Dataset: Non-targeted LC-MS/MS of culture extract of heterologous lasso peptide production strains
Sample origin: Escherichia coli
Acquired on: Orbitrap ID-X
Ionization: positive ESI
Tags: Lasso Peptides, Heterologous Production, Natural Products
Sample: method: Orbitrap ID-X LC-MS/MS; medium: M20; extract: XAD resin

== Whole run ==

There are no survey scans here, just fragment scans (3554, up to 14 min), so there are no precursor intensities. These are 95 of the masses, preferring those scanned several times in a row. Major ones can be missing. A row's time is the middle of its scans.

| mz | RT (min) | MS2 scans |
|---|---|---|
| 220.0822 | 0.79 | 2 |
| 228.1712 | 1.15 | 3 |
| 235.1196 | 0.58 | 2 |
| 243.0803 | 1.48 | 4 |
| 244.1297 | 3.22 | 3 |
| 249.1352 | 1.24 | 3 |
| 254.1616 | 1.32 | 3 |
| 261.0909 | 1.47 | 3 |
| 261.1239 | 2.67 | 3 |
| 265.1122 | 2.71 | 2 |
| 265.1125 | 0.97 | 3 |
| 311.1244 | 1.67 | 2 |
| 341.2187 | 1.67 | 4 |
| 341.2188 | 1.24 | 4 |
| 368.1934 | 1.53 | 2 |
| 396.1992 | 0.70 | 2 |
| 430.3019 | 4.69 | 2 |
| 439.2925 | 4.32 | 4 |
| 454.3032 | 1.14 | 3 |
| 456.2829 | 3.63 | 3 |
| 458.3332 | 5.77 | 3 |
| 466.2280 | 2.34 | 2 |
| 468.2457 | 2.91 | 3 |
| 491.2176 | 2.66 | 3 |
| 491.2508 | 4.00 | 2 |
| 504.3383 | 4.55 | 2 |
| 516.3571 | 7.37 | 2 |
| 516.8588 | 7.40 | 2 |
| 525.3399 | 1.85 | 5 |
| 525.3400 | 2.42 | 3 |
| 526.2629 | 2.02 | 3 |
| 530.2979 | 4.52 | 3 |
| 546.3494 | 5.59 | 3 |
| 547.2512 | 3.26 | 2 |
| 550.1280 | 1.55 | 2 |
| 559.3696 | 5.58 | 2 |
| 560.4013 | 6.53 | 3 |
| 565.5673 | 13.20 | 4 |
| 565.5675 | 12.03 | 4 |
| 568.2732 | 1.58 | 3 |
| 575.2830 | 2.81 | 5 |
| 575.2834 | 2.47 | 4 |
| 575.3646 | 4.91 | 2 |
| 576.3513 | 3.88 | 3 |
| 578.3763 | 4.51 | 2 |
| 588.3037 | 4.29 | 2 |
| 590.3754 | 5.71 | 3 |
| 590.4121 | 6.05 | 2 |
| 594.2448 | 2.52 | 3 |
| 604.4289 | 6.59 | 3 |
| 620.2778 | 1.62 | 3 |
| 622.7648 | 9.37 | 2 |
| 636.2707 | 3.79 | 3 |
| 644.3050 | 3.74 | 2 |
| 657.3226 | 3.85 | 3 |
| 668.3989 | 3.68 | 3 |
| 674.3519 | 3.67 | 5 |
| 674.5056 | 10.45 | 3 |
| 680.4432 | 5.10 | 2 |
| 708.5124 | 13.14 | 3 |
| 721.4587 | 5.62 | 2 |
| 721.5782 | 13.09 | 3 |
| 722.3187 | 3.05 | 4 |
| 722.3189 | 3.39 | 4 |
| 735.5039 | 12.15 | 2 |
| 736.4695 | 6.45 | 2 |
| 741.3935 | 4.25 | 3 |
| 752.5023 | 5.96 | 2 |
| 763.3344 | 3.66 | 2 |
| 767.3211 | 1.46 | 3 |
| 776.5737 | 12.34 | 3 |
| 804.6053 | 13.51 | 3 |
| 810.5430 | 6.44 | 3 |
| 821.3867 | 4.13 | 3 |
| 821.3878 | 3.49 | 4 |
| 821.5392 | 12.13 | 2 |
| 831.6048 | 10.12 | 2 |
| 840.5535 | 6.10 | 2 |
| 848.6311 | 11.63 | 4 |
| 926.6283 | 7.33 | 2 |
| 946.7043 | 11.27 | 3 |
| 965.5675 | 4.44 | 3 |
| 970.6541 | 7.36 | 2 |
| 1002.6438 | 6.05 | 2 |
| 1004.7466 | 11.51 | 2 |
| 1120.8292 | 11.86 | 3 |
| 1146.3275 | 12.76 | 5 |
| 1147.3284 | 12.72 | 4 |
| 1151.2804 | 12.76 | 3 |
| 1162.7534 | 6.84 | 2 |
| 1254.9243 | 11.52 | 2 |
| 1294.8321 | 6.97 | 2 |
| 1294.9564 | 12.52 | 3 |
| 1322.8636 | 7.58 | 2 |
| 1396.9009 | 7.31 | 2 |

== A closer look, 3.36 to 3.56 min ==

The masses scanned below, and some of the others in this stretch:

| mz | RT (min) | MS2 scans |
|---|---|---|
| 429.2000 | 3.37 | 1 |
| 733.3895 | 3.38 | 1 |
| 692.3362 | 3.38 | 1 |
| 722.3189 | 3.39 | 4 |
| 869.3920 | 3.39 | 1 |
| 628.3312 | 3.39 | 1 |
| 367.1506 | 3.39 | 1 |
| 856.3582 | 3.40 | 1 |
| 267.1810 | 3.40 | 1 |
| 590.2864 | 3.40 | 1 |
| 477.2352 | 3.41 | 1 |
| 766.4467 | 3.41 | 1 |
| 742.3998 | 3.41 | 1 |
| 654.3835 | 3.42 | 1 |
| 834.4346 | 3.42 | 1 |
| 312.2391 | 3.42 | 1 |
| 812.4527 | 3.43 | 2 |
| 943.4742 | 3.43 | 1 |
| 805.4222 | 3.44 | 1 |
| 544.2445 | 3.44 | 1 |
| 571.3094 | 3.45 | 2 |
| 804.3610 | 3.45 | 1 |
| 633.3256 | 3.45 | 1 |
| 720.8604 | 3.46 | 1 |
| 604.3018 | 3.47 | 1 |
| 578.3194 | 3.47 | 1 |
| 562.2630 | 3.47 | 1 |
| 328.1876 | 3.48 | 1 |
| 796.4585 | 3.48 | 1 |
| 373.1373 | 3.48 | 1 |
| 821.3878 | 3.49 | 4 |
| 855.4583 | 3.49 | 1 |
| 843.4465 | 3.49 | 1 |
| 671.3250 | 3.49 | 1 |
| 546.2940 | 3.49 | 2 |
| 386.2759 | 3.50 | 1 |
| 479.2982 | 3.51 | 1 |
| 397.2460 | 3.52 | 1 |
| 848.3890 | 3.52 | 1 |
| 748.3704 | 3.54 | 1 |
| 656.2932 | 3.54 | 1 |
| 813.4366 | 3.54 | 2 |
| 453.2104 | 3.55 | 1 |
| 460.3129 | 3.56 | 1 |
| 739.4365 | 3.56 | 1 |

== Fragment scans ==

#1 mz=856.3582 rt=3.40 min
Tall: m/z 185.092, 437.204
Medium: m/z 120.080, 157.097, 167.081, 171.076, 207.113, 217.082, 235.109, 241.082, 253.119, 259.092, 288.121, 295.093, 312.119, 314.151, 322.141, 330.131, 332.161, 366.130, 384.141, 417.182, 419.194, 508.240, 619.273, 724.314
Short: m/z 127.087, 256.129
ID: Precursor loses C5H8O4 to 724.314. By mass alone: 171.076 C7H11N2O3+, 167.081 C8H11N2O2+, 157.097 C7H13N2O2+, 120.080 C8H10N+. No formula scored well. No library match.

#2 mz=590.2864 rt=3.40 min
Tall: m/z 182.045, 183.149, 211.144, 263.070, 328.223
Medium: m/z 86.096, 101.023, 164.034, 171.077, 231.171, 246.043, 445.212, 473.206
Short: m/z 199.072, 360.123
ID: By mass alone: 171.077 C7H11N2O3+, 101.023 C4H5O3+, 86.096 C5H12N+. No formula scored well. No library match.

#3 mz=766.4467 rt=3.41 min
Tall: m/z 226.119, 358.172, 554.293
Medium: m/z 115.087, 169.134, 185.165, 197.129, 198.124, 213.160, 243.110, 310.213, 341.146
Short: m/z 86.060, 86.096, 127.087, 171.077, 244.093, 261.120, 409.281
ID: By mass alone: 169.134 C9H17N2O+, 115.087 C5H11N2O+. No formula scored well. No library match.

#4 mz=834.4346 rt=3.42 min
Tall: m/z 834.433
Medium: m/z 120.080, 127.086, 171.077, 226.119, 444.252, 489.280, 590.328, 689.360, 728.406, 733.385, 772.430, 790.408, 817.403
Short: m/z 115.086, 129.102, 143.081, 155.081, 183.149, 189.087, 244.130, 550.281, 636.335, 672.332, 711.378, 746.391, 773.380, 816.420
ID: Ion formula probably C36H61N9NaO12+. Another ion of the same compound would help confirm this.
Annotated peaks:
m/z 115.086 C5H11N2O+
m/z 120.080 C8H10N+
m/z 127.086 C6H11N2O+
m/z 129.102 C6H13N2O+
m/z 143.081 C6H11N2O2+
m/z 155.081 C7H11N2O2+
m/z 171.077 C7H11N2O3+
m/z 183.149 C10H19N2O+
m/z 226.119 C10H16N3O3+
m/z 733.385 C32H54N8NaO10+
m/z 746.391 C33H55N8NaO10+•
m/z 773.380 C34H54N8NaO11+ loss of C2H7NO
m/z 816.420 C36H59N9NaO11+ loss of H2O
m/z 834.433 C36H61N9NaO12+ precursor

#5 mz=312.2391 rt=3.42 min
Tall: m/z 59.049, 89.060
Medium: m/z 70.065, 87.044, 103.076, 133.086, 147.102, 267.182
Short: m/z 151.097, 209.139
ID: Likely formula C14H30O6 ([M+NH4]+, ion C14H34NO6+). A better scan would help confirm this.
Annotated peaks:
m/z 59.049 C3H7O+
m/z 87.044 C4H7O2+
m/z 89.060 C4H9O2+
m/z 103.076 C5H11O2+
m/z 147.102 C7H15O3+

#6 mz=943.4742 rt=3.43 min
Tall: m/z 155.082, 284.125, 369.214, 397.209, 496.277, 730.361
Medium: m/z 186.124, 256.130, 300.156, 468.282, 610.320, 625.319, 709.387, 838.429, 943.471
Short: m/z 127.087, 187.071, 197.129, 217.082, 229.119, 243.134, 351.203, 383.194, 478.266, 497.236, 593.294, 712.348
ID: Ion formula probably C40H67N10O16+.
Annotated peaks:
m/z 127.087 C6H11N2O+
m/z 155.082 C7H11N2O2+
m/z 186.124 C8H16N3O2+
m/z 197.129 C10H17N2O2+
m/z 256.130 C11H18N3O4+
m/z 943.471 C40H67N10O16+ precursor

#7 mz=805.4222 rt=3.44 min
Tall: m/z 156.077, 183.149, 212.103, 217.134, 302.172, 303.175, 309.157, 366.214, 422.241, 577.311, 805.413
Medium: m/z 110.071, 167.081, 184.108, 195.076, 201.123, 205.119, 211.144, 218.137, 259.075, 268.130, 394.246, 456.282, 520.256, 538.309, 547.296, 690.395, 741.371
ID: By mass alone: 167.081 C8H11N2O2+, 156.077 C6H10N3O2+, 110.071 C5H8N3+. No formula scored well. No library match.

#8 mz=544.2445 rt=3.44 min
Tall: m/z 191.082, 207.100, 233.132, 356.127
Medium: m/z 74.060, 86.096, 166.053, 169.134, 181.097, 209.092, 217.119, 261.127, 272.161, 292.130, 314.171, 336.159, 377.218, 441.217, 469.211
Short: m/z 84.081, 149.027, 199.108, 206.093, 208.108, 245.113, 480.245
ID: Likely formula C23H37N5O8S ([M+H]+, ion C23H38N5O8S+).
Annotated peaks:
m/z 74.060 C3H8NO+
m/z 86.096 C5H12N+
m/z 166.053 C5H12NO3S+
m/z 169.134 C9H17N2O+
m/z 181.097 C9H13N2O2+
m/z 191.082 C10H11N2O2+
m/z 199.108 C9H15N2O3+
m/z 206.093 C10H12N3O2+
m/z 207.100 C10H13N3O2+•
m/z 209.092 C10H13N2O3+
m/z 217.119 C9H17N2O4+
m/z 245.113 C10H17N2O5+
m/z 272.161 C12H22N3O4+
m/z 292.130 C14H18N3O4+
m/z 314.171 C14H24N3O5+
m/z 356.127 C15H22N3O5S+
m/z 441.217 C20H33N4O5S+
m/z 469.211 C21H33N4O6S+ loss of C2H5NO2
m/z 480.245 C22H34N5O7+ loss of CH4OS

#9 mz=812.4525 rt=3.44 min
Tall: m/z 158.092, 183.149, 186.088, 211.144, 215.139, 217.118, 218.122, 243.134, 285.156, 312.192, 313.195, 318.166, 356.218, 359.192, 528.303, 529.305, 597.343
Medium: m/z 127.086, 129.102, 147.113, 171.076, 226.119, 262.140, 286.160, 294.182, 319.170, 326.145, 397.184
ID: Ion formula probably C36H62N9O12+. A better scan would help confirm this.
Annotated peaks:
m/z 127.086 C6H11N2O+
m/z 129.102 C6H13N2O+
m/z 147.113 C6H15N2O2+
m/z 158.092 C6H12N3O2+
m/z 171.076 C7H11N2O3+
m/z 183.149 C10H19N2O+
m/z 186.088 C7H12N3O3+
m/z 211.144 C11H19N2O2+
m/z 215.139 C10H19N2O3+
m/z 217.118 C9H17N2O4+
m/z 226.119 C10H16N3O3+
m/z 243.134 C11H19N2O4+
m/z 262.140 C10H20N3O5+
m/z 285.156 C12H21N4O4+
m/z 294.182 C15H24N3O3+
m/z 318.166 C13H24N3O6+
m/z 397.184 C16H25N6O6+

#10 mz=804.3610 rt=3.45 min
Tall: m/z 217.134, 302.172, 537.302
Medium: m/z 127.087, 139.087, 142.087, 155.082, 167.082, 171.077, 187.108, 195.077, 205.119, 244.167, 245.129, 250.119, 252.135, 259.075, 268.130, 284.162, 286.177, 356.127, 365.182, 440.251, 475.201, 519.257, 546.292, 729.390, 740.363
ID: By mass alone: 171.077 C7H11N2O3+, 167.082 C8H11N2O2+, 155.082 C7H11N2O2+, 142.087 C7H12NO2+, 139.087 C7H11N2O+, 127.087 C6H11N2O+. No formula scored well. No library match.

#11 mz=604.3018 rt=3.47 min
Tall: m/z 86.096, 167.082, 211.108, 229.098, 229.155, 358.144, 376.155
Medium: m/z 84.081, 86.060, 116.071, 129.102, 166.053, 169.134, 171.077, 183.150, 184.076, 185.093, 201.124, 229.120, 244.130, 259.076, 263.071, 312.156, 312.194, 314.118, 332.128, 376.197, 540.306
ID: By mass alone: 171.077 C7H11N2O3+, 169.134 C9H17N2O+, 167.082 C8H11N2O2+, 129.102 C6H13N2O+, 116.071 C5H10NO2+, 86.096 C5H12N+, 86.060 C4H8NO+, 84.081 C5H10N+. No formula scored well. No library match.

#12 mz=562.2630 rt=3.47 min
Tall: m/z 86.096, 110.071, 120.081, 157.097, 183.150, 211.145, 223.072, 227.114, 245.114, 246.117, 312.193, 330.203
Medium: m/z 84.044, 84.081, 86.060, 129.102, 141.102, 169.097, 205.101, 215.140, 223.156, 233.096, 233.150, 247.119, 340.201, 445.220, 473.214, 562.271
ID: Ion formula probably C25H36N7O8+.
Annotated peaks:
m/z 84.044 C4H6NO+
m/z 84.081 C5H10N+
m/z 86.060 C4H8NO+
m/z 86.096 C5H12N+
m/z 110.071 C5H8N3+
m/z 120.081 C8H10N+
m/z 129.102 C6H13N2O+
m/z 141.102 C7H13N2O+
m/z 157.097 C7H13N2O2+
m/z 169.097 C8H13N2O2+
m/z 183.150 C10H19N2O+
m/z 205.101 C16H13+
m/z 211.145 C11H19N2O2+
m/z 215.140 C10H19N2O3+
m/z 223.156 C11H19N4O+
m/z 227.114 C9H15N4O3+
m/z 233.096 C17H13O+
m/z 445.220 C21H29N6O5+
m/z 473.214 C22H29N6O6+ loss of C3H7NO2

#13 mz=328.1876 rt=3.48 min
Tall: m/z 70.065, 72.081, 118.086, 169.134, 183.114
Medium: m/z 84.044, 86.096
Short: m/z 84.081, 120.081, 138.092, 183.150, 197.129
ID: Likely formula C15H25N3O5 ([M+H]+, ion C15H26N3O5+).
Annotated peaks:
m/z 70.065 C4H8N+
m/z 72.081 C4H10N+
m/z 84.044 C4H6NO+
m/z 86.096 C5H12N+
m/z 118.086 C5H12NO2+
m/z 120.081 C8H10N+
m/z 169.134 C9H17N2O+
m/z 183.114 C9H15N2O2+
m/z 183.150 C10H19N2O+
Structure candidates, most likely first:
CC(C)C(NC(=O)C(NC(=O)C1CCC(=O)N1)C(C)C)C(=O)O as [M+H]+ (in silico): 0.16
Glu-Val-Val, CC(C)C(NC(=O)C(NC(=O)C(N)CCC(=O)O)C(C)C)C(=O)O as [M+H-H2O]+: 0.10
other: 0.74

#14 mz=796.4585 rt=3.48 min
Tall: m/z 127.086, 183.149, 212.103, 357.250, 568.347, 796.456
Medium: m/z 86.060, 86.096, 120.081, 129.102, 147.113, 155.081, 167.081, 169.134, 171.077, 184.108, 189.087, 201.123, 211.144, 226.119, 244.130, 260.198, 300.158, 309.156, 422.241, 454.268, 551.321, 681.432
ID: By mass alone: 171.077 C7H11N2O3+, 169.134 C9H17N2O+, 167.081 C8H11N2O2+, 155.081 C7H11N2O2+, 147.113 C6H15N2O2+, 129.102 C6H13N2O+, 127.086 C6H11N2O+, 120.081 C8H10N+, 86.096 C5H12N+, 86.060 C4H8NO+. No formula scored well. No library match.

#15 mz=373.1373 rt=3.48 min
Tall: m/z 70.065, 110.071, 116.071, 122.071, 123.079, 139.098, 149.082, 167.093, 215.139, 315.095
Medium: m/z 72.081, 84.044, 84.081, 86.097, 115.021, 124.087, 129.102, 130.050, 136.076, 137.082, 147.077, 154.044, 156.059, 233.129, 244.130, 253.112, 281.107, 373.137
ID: By mass alone: 167.093 C7H11N4O+, 149.082 C7H9N4+, 147.077 C5H11N2O3+, 139.098 C6H11N4+, 137.082 C6H9N4+, 136.076 C8H10NO+, 130.050 C5H8NO3+, 129.102 C6H13N2O+, 124.087 C6H10N3+, 122.071 C6H8N3+, 116.071 C5H10NO2+, 110.071 C5H8N3+, 86.097 C5H12N+, 84.081 C5H10N+, 84.044 C4H6NO+, 72.081 C4H10N+, 70.065 C4H8N+. No formula scored well. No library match.

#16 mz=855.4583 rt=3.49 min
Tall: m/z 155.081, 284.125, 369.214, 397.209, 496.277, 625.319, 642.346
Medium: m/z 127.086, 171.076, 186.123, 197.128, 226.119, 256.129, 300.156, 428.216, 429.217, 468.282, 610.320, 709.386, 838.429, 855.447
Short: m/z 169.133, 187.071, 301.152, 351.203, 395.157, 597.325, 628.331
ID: Likely formula C37H62N10O13 ([M+H]+, ion C37H63N10O13+).
Annotated peaks:
m/z 127.086 C6H11N2O+
m/z 155.081 C7H11N2O2+
m/z 169.133 C9H17N2O+
m/z 171.076 C7H11N2O3+
m/z 186.123 C8H16N3O2+
m/z 187.071 C7H11N2O4+
m/z 197.128 C10H17N2O2+
m/z 226.119 C10H16N3O3+
m/z 256.129 C11H18N3O4+
m/z 625.319 C28H45N6O10+
m/z 642.346 C28H48N7O10+
m/z 838.429 C37H60N9O13+ loss of NH3

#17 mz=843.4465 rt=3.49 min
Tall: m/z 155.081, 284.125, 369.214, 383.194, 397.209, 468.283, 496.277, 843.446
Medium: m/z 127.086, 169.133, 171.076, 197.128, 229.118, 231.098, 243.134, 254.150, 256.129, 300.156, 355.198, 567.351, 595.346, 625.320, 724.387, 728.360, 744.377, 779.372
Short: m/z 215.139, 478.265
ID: By mass alone: 171.076 C7H11N2O3+, 169.133 C9H17N2O+. No formula scored well. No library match.

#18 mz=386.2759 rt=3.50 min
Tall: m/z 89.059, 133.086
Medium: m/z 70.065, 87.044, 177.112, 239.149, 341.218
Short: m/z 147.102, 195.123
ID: Ion formula probably C17H40NO8+.
Annotated peaks:
m/z 87.044 C4H7O2+
m/z 89.059 C4H9O2+
m/z 147.102 C7H15O3+
m/z 177.112 C8H17O4+
m/z 195.123 C8H19O5+
m/z 239.149 C10H23O6+
m/z 341.218 C15H33O8+ loss of C2H7N
Structure candidates for C17H36O8 [M+NH4]+, most likely first:
CC(C)OCCOCCOCCOCCOCCOCCOCCO: 0.34
other: 0.66

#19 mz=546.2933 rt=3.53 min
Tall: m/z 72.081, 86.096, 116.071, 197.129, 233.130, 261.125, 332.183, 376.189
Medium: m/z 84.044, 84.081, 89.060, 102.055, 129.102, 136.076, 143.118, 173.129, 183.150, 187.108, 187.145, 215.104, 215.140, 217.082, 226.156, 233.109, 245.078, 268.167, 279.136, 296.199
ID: Tentatively CC(N)C(=O)NC(C(=O)N1CCCC1C(=O)NC(Cc1ccc(O)cc1)C(=O)N1CCCC1C(=O)O)C(C)C or a related isomer (C27H39N5O7, [M+H]+). Class: Polypeptides.
Annotated peaks:
m/z 72.081 C4H10N+
m/z 84.044 C4H6NO+
m/z 84.081 C5H10N+
m/z 86.096 C5H12N+
m/z 102.055 C4H8NO2+
m/z 116.071 C5H10NO2+
m/z 129.102 C6H13N2O+
m/z 136.076 C8H10NO+
m/z 143.118 C7H15N2O+
m/z 173.129 C8H17N2O2+
m/z 183.150 C10H19N2O+
m/z 187.108 C8H15N2O3+
m/z 187.145 C9H19N2O2+
m/z 197.129 C10H17N2O2+
m/z 215.104 C9H15N2O4+
m/z 215.140 C10H19N2O3+
m/z 217.082 C8H13N2O5+
m/z 226.156 C11H20N3O2+
m/z 233.130 C13H17N2O2+
m/z 245.078 C9H13N2O6+
m/z 279.136 C17H17N3O+•
m/z 376.189 C21H28O6+•

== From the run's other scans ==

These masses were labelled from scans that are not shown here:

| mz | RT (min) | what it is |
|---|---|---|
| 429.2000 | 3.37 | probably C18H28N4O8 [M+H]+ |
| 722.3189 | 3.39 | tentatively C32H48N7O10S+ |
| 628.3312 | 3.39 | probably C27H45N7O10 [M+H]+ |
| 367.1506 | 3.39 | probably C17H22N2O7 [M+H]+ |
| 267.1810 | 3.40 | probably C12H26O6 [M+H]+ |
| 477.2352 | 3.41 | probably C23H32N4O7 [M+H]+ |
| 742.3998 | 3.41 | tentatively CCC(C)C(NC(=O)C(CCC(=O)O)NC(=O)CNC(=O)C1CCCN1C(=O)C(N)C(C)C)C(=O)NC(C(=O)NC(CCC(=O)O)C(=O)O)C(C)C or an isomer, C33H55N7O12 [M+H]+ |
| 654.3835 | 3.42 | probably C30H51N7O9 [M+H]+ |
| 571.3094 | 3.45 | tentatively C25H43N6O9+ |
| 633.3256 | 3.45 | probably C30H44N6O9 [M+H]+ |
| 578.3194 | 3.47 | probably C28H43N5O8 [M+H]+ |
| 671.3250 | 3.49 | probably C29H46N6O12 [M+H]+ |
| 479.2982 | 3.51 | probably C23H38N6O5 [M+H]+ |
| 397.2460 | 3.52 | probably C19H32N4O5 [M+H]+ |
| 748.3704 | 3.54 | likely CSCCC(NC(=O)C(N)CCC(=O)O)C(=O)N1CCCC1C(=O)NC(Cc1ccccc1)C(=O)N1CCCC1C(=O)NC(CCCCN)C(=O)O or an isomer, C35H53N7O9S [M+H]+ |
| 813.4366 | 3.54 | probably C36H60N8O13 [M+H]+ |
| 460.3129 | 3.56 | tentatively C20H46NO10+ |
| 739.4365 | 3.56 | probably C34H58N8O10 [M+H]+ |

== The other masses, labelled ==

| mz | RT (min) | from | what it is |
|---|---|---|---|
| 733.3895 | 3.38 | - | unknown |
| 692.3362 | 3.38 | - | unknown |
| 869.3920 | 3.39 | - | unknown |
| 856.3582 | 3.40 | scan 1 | unknown |
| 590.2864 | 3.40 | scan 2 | unknown |
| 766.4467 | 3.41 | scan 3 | unknown |
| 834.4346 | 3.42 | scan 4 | tentatively C36H61N9NaO12+ |
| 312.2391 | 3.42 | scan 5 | probably C14H30O6 [M+NH4]+ |
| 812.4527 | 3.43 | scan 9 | tentatively C36H62N9O12+ |
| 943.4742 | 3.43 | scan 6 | tentatively C40H67N10O16+ |
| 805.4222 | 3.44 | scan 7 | unknown |
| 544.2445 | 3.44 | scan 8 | probably C23H37N5O8S [M+H]+ |
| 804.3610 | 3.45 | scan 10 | unknown |
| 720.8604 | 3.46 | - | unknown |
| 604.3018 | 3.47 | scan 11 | unknown |
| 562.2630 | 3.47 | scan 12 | tentatively C25H36N7O8+ |
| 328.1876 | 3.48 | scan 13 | probably C15H25N3O5 [M+H]+ |
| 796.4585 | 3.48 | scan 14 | unknown |
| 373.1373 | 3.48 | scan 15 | unknown |
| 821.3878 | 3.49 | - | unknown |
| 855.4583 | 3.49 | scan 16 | probably C37H62N10O13 [M+H]+ |
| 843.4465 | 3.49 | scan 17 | unknown |
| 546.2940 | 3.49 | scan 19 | tentatively CC(N)C(=O)NC(C(=O)N1CCCC1C(=O)NC(Cc1ccc(O)cc1)C(=O)N1CCCC1C(=O)O)C(C)C or an isomer, C27H39N5O7 [M+H]+ |
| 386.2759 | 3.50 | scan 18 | tentatively C17H40NO8+ |
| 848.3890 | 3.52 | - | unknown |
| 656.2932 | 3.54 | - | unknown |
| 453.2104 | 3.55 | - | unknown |